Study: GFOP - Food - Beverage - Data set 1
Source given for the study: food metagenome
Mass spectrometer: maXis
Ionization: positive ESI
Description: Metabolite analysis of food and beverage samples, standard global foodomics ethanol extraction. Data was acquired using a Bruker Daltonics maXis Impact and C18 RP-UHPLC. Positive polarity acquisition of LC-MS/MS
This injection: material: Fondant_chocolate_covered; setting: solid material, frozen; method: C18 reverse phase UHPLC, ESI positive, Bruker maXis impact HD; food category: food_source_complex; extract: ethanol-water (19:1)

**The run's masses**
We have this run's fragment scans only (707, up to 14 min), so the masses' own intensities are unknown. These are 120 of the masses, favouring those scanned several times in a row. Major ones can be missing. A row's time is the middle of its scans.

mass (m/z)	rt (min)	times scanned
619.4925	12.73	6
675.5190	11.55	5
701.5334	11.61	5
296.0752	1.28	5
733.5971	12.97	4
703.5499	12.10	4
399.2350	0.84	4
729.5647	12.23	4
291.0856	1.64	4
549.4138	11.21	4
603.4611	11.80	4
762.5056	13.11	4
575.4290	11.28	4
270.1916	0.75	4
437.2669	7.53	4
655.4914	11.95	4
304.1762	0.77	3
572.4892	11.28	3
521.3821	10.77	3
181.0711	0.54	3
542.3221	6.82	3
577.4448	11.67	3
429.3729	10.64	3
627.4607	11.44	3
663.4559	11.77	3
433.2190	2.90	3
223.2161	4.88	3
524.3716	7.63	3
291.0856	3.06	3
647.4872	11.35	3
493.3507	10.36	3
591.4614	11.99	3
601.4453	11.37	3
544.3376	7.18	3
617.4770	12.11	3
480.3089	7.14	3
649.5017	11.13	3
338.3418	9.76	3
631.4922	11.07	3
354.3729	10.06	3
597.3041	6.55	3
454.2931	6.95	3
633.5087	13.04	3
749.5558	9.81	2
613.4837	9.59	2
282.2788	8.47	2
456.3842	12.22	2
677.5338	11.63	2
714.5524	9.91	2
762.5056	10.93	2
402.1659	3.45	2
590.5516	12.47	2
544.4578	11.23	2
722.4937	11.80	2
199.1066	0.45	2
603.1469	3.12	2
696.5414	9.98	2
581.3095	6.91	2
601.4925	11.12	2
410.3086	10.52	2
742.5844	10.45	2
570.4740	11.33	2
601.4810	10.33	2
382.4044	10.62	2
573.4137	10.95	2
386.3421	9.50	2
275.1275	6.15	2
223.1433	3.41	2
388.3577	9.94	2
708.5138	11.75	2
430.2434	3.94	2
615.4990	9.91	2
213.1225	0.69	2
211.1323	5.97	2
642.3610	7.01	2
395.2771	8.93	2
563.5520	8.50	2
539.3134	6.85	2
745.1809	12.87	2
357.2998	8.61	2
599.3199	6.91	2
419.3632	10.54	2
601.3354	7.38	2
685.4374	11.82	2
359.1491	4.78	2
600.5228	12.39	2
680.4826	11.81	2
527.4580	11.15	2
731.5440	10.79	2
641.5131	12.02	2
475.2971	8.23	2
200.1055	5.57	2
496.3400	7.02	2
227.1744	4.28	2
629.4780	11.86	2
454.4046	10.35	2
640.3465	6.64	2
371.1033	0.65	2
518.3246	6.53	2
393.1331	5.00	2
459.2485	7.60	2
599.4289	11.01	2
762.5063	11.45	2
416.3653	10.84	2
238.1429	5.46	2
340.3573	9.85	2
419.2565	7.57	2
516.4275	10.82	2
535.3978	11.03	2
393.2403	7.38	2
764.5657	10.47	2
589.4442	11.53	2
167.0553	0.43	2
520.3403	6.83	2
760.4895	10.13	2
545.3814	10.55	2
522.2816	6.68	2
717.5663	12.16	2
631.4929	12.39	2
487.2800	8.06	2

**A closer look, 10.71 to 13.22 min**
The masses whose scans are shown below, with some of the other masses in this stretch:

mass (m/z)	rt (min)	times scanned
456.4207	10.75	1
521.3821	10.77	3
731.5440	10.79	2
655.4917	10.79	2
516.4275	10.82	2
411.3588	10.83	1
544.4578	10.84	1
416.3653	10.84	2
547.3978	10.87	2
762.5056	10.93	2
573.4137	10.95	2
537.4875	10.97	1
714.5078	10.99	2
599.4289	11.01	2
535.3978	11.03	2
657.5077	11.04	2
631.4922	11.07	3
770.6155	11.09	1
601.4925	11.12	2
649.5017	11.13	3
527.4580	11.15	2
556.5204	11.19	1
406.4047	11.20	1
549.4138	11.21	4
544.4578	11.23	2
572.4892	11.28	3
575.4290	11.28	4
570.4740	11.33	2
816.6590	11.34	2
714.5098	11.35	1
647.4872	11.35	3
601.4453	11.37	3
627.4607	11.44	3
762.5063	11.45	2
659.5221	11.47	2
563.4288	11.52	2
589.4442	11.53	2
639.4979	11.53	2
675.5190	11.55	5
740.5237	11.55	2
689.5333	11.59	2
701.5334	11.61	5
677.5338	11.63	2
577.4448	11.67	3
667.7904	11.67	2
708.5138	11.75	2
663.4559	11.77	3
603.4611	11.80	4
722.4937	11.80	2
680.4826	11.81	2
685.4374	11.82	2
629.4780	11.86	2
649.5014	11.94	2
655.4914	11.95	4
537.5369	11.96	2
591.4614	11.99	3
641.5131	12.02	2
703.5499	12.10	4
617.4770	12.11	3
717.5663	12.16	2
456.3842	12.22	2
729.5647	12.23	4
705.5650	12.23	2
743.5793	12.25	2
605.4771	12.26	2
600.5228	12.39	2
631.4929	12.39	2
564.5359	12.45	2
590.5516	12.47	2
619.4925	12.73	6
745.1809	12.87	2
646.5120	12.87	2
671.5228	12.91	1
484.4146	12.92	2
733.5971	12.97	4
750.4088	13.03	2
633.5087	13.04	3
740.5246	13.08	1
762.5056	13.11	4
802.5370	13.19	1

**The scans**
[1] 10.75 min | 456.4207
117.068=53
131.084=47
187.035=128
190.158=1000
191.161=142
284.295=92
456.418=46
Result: Formula candidates: C31H54NO+ 0.79. If right, neutral C31H53NO, [M+H]+. Assuming C31H54NO+: assigned ions: 190.158 C13H20N+, 131.084 C10H11+, 117.068 C9H9+.

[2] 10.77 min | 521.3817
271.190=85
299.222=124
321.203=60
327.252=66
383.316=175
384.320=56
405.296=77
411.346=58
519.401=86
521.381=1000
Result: Not annotated.

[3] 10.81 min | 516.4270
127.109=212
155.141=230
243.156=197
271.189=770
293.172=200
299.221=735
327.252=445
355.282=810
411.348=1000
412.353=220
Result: Ion formula C29H58NO6+; adduct and structure open. (p = 0.99). Likely class: Glycerolipids.
Annotated peaks:
155.141: C10H19O+
243.156: C13H23O4+
271.189: C15H27O4+
299.221: C17H31O4+
327.252: C19H35O4+
355.282: C21H39O4+
411.348: C28H45NO+•

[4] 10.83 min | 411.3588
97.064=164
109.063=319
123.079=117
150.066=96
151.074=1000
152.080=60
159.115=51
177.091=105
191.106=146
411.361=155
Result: Fragments with one fitting formula: 159.115 C12H15+, 97.064 C6H9O+.

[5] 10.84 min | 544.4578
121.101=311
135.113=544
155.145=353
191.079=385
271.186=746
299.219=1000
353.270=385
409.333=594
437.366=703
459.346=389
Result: Best ion formula, uncertain: C31H62NO6+.

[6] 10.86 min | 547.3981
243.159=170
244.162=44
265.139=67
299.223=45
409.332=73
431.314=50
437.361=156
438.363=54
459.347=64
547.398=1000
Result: Not annotated.

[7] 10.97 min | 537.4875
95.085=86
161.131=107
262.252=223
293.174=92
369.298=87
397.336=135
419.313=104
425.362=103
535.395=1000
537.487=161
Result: Fragments with one fitting formula: 161.131 C12H17+, 95.085 C7H11+.

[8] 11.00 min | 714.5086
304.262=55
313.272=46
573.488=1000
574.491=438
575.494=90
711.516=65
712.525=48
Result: Lipid: PE 34:3 (C39H72NO8P, [M+H]+).
Annotated peaks:
304.262: C20H34NO+
313.272: C19H37O3+

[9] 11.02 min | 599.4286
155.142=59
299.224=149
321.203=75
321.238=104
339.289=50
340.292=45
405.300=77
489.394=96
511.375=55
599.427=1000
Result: Ion formula C35H60NaO6+; adduct and structure open. (p = 0.94). Likely class: Glycerolipids. This scan alone may not settle the call.
Annotated peaks:
155.142: C10H19O+
339.289: C21H39O3+
511.375: C33H51O4+
599.427: C35H60NaO6+ precursor

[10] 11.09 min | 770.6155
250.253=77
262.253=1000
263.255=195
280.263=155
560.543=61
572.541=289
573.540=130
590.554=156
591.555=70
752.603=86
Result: Best ion formula, uncertain: C44H84NO9+. This scan alone may not settle the call.

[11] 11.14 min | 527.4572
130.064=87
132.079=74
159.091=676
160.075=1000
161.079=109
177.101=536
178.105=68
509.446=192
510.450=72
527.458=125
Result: Likely N-lignoceroyl-5-hydroxytryptamide, CCCCCCCCCCCCCCCCCCCCCCCC(=O)NCCc1c[nH]c2ccc(O)cc12 or a close isomer (C34H58N2O2, [M+H]+). (p = 0.79). Likely class: Indoles and derivatives.
Annotated peaks:
130.064: C9H8N+
159.091: C10H11N2+
160.075: C10H10NO+
177.101: C10H13N2O+

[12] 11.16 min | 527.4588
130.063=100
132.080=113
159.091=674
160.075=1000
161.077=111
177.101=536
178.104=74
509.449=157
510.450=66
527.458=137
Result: Likely N-lignoceroyl-5-hydroxytryptamide, CCCCCCCCCCCCCCCCCCCCCCCC(=O)NCCc1c[nH]c2ccc(O)cc12 or a close isomer (C34H58N2O2, [M+H]+). (p = 0.79). Likely class: Indoles and derivatives.
Annotated peaks:
130.063: C9H8N+
132.080: C9H10N+
159.091: C10H11N2+
160.075: C10H10NO+
177.101: C10H13N2O+
527.458: C34H59N2O2+ precursor

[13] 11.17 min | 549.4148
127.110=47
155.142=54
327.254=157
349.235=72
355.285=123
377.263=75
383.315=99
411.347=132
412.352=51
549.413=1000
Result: No annotation.

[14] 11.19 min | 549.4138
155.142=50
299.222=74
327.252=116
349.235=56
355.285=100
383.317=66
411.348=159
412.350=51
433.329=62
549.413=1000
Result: No confident match or formula.

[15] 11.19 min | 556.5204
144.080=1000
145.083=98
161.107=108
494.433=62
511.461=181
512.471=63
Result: Neutral losses: C2H7N to 511.461. Fragments with one fitting formula: 144.080 C10H10N+. Formula candidates: C36H66N3O+ 0.30.

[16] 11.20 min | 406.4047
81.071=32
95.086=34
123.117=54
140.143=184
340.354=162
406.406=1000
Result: Formula candidates: C27H52NO+ 0.88. If right, neutral C27H51NO, [M+H]+. Assuming C27H52NO+: fragment formulas: 340.354 C22H46NO+, 140.143 C9H18N+, 95.086 C7H11+.

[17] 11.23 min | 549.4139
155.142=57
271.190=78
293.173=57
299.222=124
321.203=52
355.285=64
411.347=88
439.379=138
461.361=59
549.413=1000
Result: Fragments with one fitting formula: 155.142 C10H19O+.

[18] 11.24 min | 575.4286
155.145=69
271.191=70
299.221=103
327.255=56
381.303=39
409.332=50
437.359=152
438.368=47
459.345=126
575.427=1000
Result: Ion formula C33H60NaO6+; adduct and structure open. This scan alone may not settle the call.

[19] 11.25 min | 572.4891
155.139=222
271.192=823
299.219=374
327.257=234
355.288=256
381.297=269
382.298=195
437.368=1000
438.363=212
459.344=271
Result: Best ion formula, uncertain: C33H66NO6+. This scan alone may not settle the call.

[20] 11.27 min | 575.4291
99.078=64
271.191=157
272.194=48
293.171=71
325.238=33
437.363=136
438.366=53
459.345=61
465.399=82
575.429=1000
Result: No annotation.

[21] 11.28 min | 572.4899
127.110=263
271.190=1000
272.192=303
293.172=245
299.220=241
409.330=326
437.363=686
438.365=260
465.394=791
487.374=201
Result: Ion formula C33H66NO6+; adduct and structure open. Much of the strong signal is not assigned to this ion.

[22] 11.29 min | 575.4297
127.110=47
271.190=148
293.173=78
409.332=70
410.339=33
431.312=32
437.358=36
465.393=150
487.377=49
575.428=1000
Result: Unassigned.

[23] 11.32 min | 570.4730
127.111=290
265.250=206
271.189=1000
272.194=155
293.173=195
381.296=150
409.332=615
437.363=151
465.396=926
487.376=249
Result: triacylglycerol; TG 30:1; C33H60O6; [M+NH4]+. Only the total of carbons and double bonds is known.
Annotated peaks:
127.111: C8H15O+
265.250: C18H33O+
271.189: C15H27O4+
293.173: C17H25O4+
381.296: C23H41O4+
437.363: C30H47NO+•

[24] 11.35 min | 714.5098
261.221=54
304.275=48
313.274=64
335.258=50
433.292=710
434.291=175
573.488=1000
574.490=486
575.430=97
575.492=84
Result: phosphatidylethanolamine; PE 34:3; C39H72NO8P; [M+H]+.
Annotated peaks:
433.292: C26H41O5+
434.291: C26H43O3P+•

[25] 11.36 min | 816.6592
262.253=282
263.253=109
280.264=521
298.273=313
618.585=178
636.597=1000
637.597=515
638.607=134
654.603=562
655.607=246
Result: A weak lead: HexCer 40:1;O4, C46H89NO10, [M+H]+. (p = 0.66).
Annotated peaks:
298.273: C18H36NO2+
638.607: C40H80NO4+

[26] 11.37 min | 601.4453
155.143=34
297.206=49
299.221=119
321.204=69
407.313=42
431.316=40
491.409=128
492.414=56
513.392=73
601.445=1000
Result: Fragments with one fitting formula: 155.143 C10H19O+.

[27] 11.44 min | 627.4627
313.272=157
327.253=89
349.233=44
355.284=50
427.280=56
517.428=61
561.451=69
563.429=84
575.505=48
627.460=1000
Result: No confident match or formula.

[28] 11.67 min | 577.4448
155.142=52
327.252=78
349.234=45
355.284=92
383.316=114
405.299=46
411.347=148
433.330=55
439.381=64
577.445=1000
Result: Fragments with one fitting formula: 155.142 C10H19O+.

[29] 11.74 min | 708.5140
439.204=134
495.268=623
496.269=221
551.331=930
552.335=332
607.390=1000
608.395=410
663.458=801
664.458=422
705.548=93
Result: Formula candidates: C37H75NO9P+ 0.14.

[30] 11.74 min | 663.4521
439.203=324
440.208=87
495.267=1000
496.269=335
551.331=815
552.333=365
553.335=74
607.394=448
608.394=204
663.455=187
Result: Ion formula C42H64O4P+; adduct and structure open.

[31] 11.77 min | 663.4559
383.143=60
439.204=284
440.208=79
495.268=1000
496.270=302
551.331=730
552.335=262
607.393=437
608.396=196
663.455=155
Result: Ion formula C42H64O4P+; adduct and structure open.

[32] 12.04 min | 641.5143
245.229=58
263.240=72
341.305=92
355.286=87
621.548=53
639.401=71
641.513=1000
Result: Best ion formula, uncertain: C41H69O5+. This scan alone may not settle the call.

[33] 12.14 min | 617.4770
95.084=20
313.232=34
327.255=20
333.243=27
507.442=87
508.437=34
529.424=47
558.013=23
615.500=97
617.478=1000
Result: Fragments with one fitting formula: 95.084 C7H11+.

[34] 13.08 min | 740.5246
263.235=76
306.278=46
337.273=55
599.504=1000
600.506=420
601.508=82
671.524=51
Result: phosphatidylethanolamine; PE 36:4; C41H74NO8P; [M+H]+.
Annotated peaks:
263.235: C18H31O+
306.278: C20H36NO+

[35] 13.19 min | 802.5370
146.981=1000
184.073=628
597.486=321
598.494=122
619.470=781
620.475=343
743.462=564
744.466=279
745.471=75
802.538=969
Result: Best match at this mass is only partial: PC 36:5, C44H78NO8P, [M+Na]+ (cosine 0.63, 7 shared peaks).

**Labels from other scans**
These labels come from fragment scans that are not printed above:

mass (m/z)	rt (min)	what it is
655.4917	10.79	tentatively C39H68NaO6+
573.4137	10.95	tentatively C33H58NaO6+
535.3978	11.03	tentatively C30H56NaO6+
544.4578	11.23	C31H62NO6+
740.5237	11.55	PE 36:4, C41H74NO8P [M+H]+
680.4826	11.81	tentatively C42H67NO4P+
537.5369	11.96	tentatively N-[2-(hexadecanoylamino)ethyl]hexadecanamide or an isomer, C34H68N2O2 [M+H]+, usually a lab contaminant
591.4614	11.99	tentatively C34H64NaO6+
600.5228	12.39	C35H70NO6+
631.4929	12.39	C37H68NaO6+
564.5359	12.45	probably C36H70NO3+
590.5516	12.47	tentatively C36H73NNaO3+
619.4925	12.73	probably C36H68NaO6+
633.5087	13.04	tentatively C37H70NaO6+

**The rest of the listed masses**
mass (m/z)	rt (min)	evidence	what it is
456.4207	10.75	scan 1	unknown
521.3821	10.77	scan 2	unknown
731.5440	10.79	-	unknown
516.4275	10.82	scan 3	C29H58NO6+
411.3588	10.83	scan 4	unknown
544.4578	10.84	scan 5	tentatively C31H62NO6+
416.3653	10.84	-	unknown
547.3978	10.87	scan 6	unknown
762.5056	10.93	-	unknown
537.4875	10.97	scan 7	unknown
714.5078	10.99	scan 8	PE 34:3, C39H72NO8P [M+H]+
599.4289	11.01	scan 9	probably C35H60NaO6+
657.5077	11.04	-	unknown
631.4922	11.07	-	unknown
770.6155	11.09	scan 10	tentatively C44H84NO9+
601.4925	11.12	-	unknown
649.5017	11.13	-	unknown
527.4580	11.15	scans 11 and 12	likely N-lignoceroyl-5-hydroxytryptamide or an isomer, C34H58N2O2 [M+H]+
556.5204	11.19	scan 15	unknown
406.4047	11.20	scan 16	unknown
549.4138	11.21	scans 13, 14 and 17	unknown
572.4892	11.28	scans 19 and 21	tentatively C33H66NO6+
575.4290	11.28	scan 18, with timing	probably [M+Na]+ of the molecule that gives 570.4740 (TG 30:1)
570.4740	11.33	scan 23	TG 30:1, C33H60O6 [M+NH4]+
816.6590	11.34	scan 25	tentatively HexCer 40:1;O4, C46H89NO10 [M+H]+
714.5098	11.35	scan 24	PE 34:3, C39H72NO8P [M+H]+
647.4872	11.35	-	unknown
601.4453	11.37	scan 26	unknown
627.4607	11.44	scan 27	unknown
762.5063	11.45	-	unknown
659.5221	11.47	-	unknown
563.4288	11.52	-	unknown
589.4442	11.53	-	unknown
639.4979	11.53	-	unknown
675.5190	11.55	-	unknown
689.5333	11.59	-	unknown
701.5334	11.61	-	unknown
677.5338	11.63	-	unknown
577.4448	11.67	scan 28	unknown
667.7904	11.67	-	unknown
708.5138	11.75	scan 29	unknown
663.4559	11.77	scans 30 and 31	probably C42H64O4P+
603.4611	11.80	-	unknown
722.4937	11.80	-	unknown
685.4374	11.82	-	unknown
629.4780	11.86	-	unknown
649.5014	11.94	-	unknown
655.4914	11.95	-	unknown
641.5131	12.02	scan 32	tentatively C41H69O5+
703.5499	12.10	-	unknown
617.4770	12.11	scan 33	unknown
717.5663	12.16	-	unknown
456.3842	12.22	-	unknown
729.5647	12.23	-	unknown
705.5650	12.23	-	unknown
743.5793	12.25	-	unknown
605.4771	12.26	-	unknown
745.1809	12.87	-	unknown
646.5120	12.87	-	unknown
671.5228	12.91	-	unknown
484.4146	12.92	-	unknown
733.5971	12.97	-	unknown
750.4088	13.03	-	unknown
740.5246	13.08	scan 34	PE 36:4, C41H74NO8P [M+H]+
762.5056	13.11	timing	probably [M+Na]+ of the molecule that gives 740.5246 (PE 36:4)
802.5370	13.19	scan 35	unknown

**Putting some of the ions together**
- At 11.33 min, 2 masses probably come from one molecule, TG 30:1 (C33H60O6): 570.4740 [M+NH4]+ and 575.4290 [M+Na]+.
- At 13.08 min, 2 masses probably come from one molecule, PE 36:4 (C41H74NO8P): 740.5246 [M+H]+ and 762.5056 [M+Na]+.